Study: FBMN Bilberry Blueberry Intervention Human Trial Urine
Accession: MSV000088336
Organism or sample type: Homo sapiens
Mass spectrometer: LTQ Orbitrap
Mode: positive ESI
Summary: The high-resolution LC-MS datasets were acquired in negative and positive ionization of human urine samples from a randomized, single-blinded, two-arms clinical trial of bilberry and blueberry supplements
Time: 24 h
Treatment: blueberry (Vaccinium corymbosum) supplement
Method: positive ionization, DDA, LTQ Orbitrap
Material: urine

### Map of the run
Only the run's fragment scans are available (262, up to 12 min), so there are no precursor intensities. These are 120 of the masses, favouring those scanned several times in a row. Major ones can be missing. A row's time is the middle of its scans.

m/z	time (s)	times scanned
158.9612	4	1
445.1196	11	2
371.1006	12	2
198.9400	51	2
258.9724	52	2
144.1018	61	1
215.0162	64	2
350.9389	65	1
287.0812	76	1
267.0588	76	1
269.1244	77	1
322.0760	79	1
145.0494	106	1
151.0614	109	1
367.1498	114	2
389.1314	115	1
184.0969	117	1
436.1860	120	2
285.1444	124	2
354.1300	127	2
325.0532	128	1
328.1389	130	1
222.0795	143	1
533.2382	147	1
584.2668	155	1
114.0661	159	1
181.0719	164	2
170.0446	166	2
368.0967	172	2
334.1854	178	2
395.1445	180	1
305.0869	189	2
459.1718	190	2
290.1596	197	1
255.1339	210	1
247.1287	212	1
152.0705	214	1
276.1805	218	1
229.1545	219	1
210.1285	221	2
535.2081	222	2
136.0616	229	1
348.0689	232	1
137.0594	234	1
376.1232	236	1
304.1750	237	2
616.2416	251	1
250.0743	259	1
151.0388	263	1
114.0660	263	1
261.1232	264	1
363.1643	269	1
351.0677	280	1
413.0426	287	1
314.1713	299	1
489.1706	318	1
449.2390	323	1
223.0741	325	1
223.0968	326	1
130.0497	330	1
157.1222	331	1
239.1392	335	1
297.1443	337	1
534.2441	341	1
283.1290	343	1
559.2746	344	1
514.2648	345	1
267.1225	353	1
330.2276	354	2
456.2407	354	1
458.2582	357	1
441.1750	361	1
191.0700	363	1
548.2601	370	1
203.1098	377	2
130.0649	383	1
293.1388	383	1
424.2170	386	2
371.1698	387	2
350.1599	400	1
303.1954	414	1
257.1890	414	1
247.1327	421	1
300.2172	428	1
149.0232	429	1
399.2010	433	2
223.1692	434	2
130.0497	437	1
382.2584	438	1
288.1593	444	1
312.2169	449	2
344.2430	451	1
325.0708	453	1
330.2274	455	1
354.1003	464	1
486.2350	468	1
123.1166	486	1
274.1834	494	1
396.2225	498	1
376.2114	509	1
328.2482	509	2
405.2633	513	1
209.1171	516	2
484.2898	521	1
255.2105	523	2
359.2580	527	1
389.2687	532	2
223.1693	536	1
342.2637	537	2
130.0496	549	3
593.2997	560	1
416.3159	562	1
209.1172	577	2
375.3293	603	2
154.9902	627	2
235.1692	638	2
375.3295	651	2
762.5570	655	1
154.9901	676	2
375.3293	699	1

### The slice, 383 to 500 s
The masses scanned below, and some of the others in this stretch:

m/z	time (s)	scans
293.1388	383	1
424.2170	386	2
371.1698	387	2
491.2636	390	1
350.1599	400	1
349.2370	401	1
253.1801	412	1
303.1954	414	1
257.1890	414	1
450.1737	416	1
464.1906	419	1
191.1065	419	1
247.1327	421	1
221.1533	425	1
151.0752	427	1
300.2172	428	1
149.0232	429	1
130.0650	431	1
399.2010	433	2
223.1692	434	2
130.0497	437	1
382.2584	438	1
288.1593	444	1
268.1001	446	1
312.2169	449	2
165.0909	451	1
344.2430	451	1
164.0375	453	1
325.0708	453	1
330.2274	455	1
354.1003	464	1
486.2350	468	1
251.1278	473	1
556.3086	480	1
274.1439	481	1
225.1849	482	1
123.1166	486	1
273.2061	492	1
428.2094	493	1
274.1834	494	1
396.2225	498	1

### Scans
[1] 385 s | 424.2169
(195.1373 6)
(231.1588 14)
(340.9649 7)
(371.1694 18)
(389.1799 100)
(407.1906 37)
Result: C18H34NO10+; most likely C18H30O10 as [M+NH4]+. No structure assigned.
Peak formulas, by exact mass:
  407.1906 = C18H31O10+ (NH3 lost)
  389.1799 = C18H29O9+ (H2O + NH3 lost)
  371.1694 = C18H27O8+ (2 H2O + NH3 lost)
  231.1588 = C12H23O4+ (C6H11NO6 lost)
  195.1373 = C12H19O2+

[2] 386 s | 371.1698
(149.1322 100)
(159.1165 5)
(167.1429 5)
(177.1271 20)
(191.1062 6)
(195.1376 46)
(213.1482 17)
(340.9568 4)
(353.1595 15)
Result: Appears at about the same time as scan 1, and the two masses fit one molecule, C18H30O10, as [M+NH4]+ there and [M+H-2H2O]+ here. That would make the ion C18H27O8+.
Peak formulas, by exact mass:
  353.1595 = C18H25O7+ (H2O lost)
  213.1482 = C12H21O3+ (C6H6O5 lost)
  195.1376 = C12H19O2+ (C6H8O6 lost)
  191.1062 = C12H15O2+ (C6H12O6 lost)
  177.1271 = C12H17O+ (C6H10O7 lost)
  167.1429 = C11H19O+
  159.1165 = C12H15+
  149.1322 = C11H17+

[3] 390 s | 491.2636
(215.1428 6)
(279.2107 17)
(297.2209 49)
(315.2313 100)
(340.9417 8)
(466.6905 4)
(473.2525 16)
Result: The ion is C27H39O8+.
Peak formulas, by exact mass:
  473.2525 = C27H37O7+ (H2O lost)
  315.2313 = C21H31O2+ (C6H8O6 lost)
  297.2209 = C21H29O+ (C6H10O7 lost)
  279.2107 = C21H27+
  215.1428 = C15H19O+

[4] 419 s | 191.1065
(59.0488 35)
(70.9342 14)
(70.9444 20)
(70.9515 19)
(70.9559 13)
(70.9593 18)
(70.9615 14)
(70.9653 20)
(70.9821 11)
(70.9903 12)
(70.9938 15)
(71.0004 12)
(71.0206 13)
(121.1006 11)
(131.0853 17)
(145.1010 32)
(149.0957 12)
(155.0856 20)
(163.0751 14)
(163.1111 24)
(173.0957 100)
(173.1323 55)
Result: The ion is C12H15O2+.
Candidates, with the chance of each:
  30% Butylphthalide, CCCCC1OC(=O)c2ccccc21 as [M+H]+
  4% Chaetopenoid F, CC1C(=O)C=CC2=CC(O)C(O)CC21C as [M+H-H2O]+
  66% other
Peak formulas, by exact mass:
  173.0957 = C12H13O+ (H2O lost)
  163.1111 = C11H15O+ (CO lost)
  163.0751 = C10H11O2+ (C2H4 lost)
  155.0856 = C12H11+ (2 H2O lost)
  149.0957 = C10H13O+ (C2H2O lost)
  145.1010 = C11H13+ (CH2O2 lost)
  131.0853 = C10H11+ (C2H4O2 lost)
  121.1006 = C9H13+ (C3H2O2 lost)
  59.0488 = C3H7O+ (C9H8O lost)

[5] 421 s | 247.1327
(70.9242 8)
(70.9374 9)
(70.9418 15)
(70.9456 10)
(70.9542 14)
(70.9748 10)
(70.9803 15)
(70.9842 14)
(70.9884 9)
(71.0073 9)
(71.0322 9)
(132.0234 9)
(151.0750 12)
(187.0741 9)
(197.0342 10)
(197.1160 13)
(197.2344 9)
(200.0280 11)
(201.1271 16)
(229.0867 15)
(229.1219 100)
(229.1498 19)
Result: The ion is C15H19O3+.
Peak formulas, by exact mass:
  229.1219 = C15H17O2+ (H2O lost)
  201.1271 = C14H17O+ (CH2O2 lost)
  197.1160 = C11H17O3+ (C4H2 lost)
  187.0741 = C12H11O2+ (C3H8O lost)
  151.0750 = C9H11O2+ (C6H8O lost)

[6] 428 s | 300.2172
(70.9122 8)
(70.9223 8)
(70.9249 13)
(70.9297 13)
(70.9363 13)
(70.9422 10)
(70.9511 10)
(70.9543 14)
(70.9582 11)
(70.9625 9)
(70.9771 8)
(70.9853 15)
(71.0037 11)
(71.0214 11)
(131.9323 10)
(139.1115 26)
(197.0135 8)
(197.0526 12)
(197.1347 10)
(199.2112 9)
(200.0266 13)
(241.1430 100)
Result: Best ion formula, uncertain: C16H30NO4+. Much of the strong signal is not assigned to this ion.

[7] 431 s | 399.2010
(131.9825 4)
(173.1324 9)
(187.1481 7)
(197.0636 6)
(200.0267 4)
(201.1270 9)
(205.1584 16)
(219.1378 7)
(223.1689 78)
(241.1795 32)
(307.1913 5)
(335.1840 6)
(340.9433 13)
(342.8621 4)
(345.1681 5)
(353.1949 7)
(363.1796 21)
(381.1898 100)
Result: C20H31O8+; most likely C20H30O8 as [M+H]+. No structure assigned.
Peak formulas, by exact mass:
  381.1898 = C20H29O7+ (H2O lost)
  363.1796 = C20H27O6+ (2 H2O lost)
  353.1949 = C19H29O6+ (CH2O2 lost)
  345.1681 = C20H25O5+ (3 H2O lost)
  335.1840 = C19H27O5+ (CH2O2 + H2O lost)
  241.1795 = C14H25O3+ (C6H6O5 lost)
  223.1689 = C14H23O2+ (C6H8O6 lost)
  219.1378 = C14H19O2+ (C6H12O6 lost)
  205.1584 = C14H21O+ (C6H10O7 lost)
  201.1270 = C14H17O+ (C6H14O7 lost)
  187.1481 = C14H19+
  173.1324 = C13H17+

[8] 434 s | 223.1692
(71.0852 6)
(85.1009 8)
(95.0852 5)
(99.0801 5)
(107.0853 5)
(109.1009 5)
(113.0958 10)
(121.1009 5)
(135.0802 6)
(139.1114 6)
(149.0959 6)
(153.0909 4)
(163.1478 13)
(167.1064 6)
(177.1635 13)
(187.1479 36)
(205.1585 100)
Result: The ion is C14H23O2+.
Peak formulas, by exact mass:
  205.1585 = C14H21O+ (H2O lost)
  187.1479 = C14H19+ (2 H2O lost)
  177.1635 = C13H21+ (CH2O2 lost)
  167.1064 = C10H15O2+ (C4H8 lost)
  163.1478 = C12H19+ (C2H4O2 lost)
  153.0909 = C9H13O2+ (C5H10 lost)
  149.0959 = C10H13O+ (C4H10O lost)
  139.1114 = C9H15O+ (C5H8O lost)
  135.0802 = C9H11O+ (C5H12O lost)
  121.1009 = C9H13+ (C5H10O2 lost)
  113.0958 = C7H13O+ (C7H10O lost)
  109.1009 = C8H13+ (C6H10O2 lost)
  107.0853 = C8H11+ (C6H12O2 lost)
  99.0801 = C6H11O+ (C8H12O lost)
  95.0852 = C7H11+ (C7H12O2 lost)
  85.1009 = C6H13+ (C8H10O2 lost)
  71.0852 = C5H11+ (C9H12O2 lost)

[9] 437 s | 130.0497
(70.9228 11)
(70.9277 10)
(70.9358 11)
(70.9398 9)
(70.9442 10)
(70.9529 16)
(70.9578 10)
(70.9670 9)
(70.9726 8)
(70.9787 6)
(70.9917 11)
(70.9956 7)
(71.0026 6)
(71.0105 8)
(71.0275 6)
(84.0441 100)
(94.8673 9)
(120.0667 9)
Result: C5H8NO3+; most likely C5H7NO3 as [M+H]+. No structure assigned.
Candidates for C5H7NO3 [M+H]+, with the chance of each:
  9% Pyroglutamic acid, O=C1CCC(C(=O)O)N1
  9% 4-hydroxy-2,3-dihydro-1H-pyrrole-2-carboxylic acid, O=C(O)C1CC(O)=CN1
  9% 3,4-dihydro-2H-1,4-oxazine-3-carboxylic acid, O=C(O)C1COC=CN1
  73% other
Peak formulas, by exact mass:
  84.0441 = C4H6NO+ (CH2O2 lost)

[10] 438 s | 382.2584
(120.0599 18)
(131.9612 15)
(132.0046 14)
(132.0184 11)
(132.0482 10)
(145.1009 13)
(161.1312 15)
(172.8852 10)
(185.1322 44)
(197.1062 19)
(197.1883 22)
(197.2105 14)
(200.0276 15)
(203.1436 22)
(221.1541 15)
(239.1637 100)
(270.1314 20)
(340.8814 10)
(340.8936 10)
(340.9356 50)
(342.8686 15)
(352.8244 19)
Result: Best ion formula, uncertain: C21H36NO5+.

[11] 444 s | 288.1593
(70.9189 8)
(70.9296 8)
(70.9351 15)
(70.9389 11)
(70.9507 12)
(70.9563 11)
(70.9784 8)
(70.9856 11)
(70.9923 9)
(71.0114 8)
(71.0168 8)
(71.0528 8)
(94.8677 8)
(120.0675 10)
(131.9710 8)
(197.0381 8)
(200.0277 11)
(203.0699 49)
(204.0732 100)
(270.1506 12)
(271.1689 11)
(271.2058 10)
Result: Best ion formula, uncertain: C17H22NO3+. Much of the strong signal is not assigned to this ion.

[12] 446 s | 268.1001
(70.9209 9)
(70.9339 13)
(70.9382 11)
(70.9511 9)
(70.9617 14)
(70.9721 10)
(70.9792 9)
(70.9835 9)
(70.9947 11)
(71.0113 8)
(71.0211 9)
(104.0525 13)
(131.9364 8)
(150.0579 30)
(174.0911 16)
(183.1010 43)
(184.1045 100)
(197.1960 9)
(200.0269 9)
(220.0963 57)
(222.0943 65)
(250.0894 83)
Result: Best ion formula, uncertain: C13H18NO3S+.
Peak formulas, by exact mass:
  250.0894 = C13H16NO2S+ (H2O lost)
  222.0943 = C12H16NOS+ (CH2O2 lost)
  220.0963 = C12H14NO3+ (CH4S lost)
  183.1010 = C10H15O3+ (C3H3NS lost)
  174.0911 = C11H12NO+ (C2H6O2S lost)
  150.0579 = C5H12NO2S+ (C8H6O lost)
  104.0525 = C4H10NS+ (C9H8O3 lost)
  70.9947 = C3H3S+ (C10H15NO3 lost)

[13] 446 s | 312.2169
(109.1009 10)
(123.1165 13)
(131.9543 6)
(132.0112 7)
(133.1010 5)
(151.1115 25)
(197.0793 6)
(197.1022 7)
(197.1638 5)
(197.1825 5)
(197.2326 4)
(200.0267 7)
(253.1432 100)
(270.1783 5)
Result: Best ion formula, uncertain: C17H30NO4+. This scan alone may not settle the call.
Peak formulas, by exact mass:
  253.1432 = C14H21O4+ (C3H9N lost)
  151.1115 = C10H15O+ (C7H15NO3 lost)
  133.1010 = C10H13+ (C7H17NO4 lost)
  123.1165 = C9H15+ (C8H15NO4 lost)
  109.1009 = C8H13+

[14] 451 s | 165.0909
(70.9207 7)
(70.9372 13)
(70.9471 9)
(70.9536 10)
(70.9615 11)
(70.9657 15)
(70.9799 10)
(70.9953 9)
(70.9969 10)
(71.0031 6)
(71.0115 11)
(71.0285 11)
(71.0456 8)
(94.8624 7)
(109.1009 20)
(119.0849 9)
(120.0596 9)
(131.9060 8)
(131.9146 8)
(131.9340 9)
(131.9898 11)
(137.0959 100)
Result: The ion is C10H13O2+.
Peak formulas, by exact mass:
  137.0959 = C9H13O+ (CO lost)
  119.0849 = C9H11+ (CH2O2 lost)
  109.1009 = C8H13+ (C2O2 lost)

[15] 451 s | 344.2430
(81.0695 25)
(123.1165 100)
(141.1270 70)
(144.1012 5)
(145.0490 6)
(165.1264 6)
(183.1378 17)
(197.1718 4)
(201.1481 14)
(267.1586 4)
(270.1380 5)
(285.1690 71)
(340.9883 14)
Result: The ion is C18H34NO5+.
Peak formulas, by exact mass:
  285.1690 = C15H25O5+ (C3H9N lost)
  267.1586 = C15H23O4+
  201.1481 = C11H21O3+ (C7H13NO2 lost)
  183.1378 = C11H19O2+ (C7H15NO3 lost)
  165.1264 = C11H17O+ (C7H17NO4 lost)
  145.0490 = C6H9O4+ (C12H25NO lost)
  144.1012 = C7H14NO2+
  141.1270 = C9H17O+
  123.1165 = C9H15+
  81.0695 = C6H9+

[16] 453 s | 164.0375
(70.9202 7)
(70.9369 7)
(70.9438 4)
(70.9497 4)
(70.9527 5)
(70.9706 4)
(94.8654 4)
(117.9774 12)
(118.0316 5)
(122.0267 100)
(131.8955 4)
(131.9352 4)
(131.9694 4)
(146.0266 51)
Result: C5H10NO3S+; most likely C5H9NO3S as [M+H]+. No structure assigned. This scan alone may not settle the call.
Peak formulas, by exact mass:
  146.0266 = C5H8NO2S+ (H2O lost)
  122.0267 = C3H8NO2S+ (C2H2O lost)
  118.0316 = C4H8NOS+ (CH2O2 lost)

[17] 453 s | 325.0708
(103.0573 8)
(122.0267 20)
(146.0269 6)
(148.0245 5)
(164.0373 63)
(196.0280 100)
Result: Losses from the precursor: C5H7NO3 to 196.0280.

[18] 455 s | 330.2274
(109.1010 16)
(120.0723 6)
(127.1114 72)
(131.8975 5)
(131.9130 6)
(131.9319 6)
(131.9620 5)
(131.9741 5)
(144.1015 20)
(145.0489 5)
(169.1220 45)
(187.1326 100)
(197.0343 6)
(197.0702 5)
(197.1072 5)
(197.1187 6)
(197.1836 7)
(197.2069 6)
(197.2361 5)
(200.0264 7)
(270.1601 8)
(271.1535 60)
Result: A weak lead: CAR 10:1;O, C17H31NO5, [M+H]+.
Peak formulas, by exact mass:
  271.1535 = C14H23O5+ (C3H9N lost)
  187.1326 = C10H19O3+ (C7H13NO2 lost)
  169.1220 = C10H17O2+ (C7H15NO3 lost)
  145.0489 = C6H9O4+ (C11H23NO lost)
  144.1015 = C7H14NO2+ (C10H18O3 lost)
  127.1114 = C8H15O+
  109.1010 = C8H13+

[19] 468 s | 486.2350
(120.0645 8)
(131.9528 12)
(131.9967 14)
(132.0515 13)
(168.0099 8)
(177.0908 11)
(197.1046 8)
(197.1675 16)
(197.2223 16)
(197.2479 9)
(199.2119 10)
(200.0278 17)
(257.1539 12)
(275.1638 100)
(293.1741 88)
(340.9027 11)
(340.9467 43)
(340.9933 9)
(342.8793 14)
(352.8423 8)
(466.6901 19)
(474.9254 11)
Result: Best ion formula, uncertain: C23H36NO10+. This scan alone may not settle the call.
Peak formulas, by exact mass:
  293.1741 = C17H25O4+ (C6H11NO6 lost)
  275.1638 = C17H23O3+
  257.1539 = C17H21O2+
  177.0908 = C11H13O2+

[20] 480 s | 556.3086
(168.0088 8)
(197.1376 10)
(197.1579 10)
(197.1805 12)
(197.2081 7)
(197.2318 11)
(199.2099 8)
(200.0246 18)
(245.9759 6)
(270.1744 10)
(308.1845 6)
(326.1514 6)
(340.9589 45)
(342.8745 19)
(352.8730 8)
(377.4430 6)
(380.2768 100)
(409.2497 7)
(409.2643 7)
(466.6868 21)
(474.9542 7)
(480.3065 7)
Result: Best ion formula, uncertain: C26H47NNaO10+. Another ion of the same compound would help confirm this. Much of the strong signal is not assigned to this ion.

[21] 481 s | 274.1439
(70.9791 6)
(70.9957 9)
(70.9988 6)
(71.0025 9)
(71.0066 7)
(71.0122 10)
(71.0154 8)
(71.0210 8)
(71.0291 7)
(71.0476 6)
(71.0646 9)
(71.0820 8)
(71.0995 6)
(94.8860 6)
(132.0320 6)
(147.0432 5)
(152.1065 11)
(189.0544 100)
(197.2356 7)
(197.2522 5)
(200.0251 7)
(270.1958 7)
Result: C16H20NO3+; most likely C16H19NO3 as [M+H]+. No structure assigned.
Peak formulas, by exact mass:
  189.0544 = C11H9O3+ (C5H11N lost)
  152.1065 = C9H14NO+ (C7H6O2 lost)
  147.0432 = C9H7O2+ (C7H13NO lost)
  71.0122 = C3H3O2+

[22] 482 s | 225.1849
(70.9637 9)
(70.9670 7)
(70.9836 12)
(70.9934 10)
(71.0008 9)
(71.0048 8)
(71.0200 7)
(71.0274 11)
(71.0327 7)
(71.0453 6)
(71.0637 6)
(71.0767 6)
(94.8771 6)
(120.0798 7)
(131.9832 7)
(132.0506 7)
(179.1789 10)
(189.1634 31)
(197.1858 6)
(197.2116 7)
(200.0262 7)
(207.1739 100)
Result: The ion is C14H25O2+.
Candidates for C14H24O2 [M+H]+, with the chance of each:
  14% CC1(C)C2CCC1(C)C1(CCCC(O)O1)C2
  5% 1,3,7,11-tetramethyl-2-oxatricyclo[5.3.1.04,8]undecan-3-ol, CC1C2(C)CCC3C(CCC31C)C(C)(O)O2
  4% 8-tert-butyl-4-methyl-1-oxaspiro[4.5]decan-2-one, CC1CC(=O)OC12CCC(C(C)(C)C)CC2
  77% other
Peak formulas, by exact mass:
  207.1739 = C14H23O+ (H2O lost)
  189.1634 = C14H21+ (2 H2O lost)
  179.1789 = C13H23+ (CH2O2 lost)

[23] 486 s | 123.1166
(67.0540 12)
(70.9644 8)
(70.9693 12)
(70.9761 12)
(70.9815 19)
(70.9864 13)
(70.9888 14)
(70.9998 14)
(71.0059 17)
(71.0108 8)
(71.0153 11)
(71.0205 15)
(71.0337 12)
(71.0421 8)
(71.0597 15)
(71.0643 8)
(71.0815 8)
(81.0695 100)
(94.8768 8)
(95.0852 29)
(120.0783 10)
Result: The ion is C9H15+. Much of the strong signal is not assigned to this ion.

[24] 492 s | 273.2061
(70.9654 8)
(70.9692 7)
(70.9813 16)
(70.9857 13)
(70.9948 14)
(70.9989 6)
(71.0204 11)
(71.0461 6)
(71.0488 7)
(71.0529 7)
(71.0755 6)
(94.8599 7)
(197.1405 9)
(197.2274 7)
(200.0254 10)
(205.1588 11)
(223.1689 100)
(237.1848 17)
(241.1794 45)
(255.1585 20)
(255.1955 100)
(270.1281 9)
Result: Best ion formula, uncertain: C15H29O4+. This scan alone may not settle the call.
Candidates for C15H28O4 [M+H]+, with the chance of each:
  24% 14-methoxy-14-oxotetradecanoic acid, COC(=O)CCCCCCCCCCCCC(=O)O
  5% CCCC(O)C(C)C1CCC(C(CC)C(=O)OC)O1
  71% other
Peak formulas, by exact mass:
  255.1955 = C15H27O3+ (H2O lost)
  241.1794 = C14H25O3+ (CH4O lost)
  237.1848 = C15H25O2+ (2 H2O lost)
  223.1689 = C14H23O2+
  205.1588 = C14H21O+
  71.0488 = C4H7O+

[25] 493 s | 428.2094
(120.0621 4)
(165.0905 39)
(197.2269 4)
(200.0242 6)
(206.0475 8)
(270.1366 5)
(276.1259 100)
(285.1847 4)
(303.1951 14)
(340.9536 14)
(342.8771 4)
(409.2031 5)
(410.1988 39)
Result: C21H34NO6S+; most likely C21H33NO6S as [M+H]+. No structure assigned.
Candidates for C21H33NO6S [M+H]+, with the chance of each:
  17% Cc1c(C)c2c(c(C)c1O)CCC(C)(CCCC(C)C(=O)NCCS(=O)(=O)O)O2 (in silico)
  83% other
Peak formulas, by exact mass:
  410.1988 = C21H32NO5S+ (H2O lost)
  303.1951 = C19H27O3+ (C2H7NO3S lost)
  285.1847 = C19H25O2+
  276.1259 = C12H22NO4S+ (C9H12O2 lost)
  270.1366 = C10H24NO5S+ (C11H10O lost)
  206.0475 = C7H12NO4S+
  165.0905 = C10H13O2+

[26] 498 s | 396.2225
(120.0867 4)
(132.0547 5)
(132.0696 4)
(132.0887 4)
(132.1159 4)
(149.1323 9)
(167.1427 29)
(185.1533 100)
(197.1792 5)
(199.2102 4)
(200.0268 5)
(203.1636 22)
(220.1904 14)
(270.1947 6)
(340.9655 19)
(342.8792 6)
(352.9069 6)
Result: C17H34NO9+; most likely C17H30O9 as [M+NH4]+. No structure assigned.
Peak formulas, by exact mass:
  220.1904 = C11H26NO3+ (C6H8O6 lost)
  203.1636 = C11H23O3+ (C6H11NO6 lost)
  185.1533 = C11H21O2+
  167.1427 = C11H19O+
  149.1323 = C11H17+

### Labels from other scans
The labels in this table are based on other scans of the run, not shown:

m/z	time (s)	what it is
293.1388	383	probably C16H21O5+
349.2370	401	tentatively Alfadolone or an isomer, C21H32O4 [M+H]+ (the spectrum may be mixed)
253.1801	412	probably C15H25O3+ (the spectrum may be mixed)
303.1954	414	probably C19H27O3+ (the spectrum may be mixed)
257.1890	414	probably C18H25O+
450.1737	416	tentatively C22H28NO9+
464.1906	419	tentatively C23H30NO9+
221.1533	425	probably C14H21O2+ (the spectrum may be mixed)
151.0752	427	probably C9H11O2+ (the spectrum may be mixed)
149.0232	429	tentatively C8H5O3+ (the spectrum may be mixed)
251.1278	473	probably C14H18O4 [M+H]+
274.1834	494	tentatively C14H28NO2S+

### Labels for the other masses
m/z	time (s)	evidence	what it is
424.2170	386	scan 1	probably C18H30O10 [M+NH4]+
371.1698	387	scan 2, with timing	probably [M+H-2H2O]+ of the molecule that gives 424.2170 (C18H30O10)
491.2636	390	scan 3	C27H39O8+
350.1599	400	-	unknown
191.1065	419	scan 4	C12H15O2+
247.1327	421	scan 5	C15H19O3+
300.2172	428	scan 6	tentatively C16H30NO4+ (the spectrum may be mixed)
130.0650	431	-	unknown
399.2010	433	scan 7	probably C20H30O8 [M+H]+
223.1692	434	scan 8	C14H23O2+
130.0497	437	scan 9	probably C5H7NO3 [M+H]+
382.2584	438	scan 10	tentatively C21H36NO5+
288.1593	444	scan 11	tentatively C17H22NO3+ (the spectrum may be mixed)
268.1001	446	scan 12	tentatively C13H18NO3S+
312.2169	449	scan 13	tentatively C17H30NO4+
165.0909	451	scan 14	C10H13O2+
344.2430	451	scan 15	C18H34NO5+
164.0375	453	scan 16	probably C5H9NO3S [M+H]+
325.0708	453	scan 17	unknown
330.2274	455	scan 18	tentatively CAR 10:1;O, C17H31NO5 [M+H]+
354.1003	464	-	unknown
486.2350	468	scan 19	tentatively C23H36NO10+
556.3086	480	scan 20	tentatively C26H47NNaO10+ (the spectrum may be mixed)
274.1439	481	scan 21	probably C16H19NO3 [M+H]+
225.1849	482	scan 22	C14H25O2+
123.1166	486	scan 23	probably C9H15+ (the spectrum may be mixed)
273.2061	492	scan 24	tentatively C15H29O4+
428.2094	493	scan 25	probably C21H33NO6S [M+H]+
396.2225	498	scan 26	probably C17H30O9 [M+NH4]+

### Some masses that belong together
- At 386 s, 2 masses probably come from one molecule, C18H30O10: 424.2170 [M+NH4]+ and 371.1698 [M+H-2H2O]+.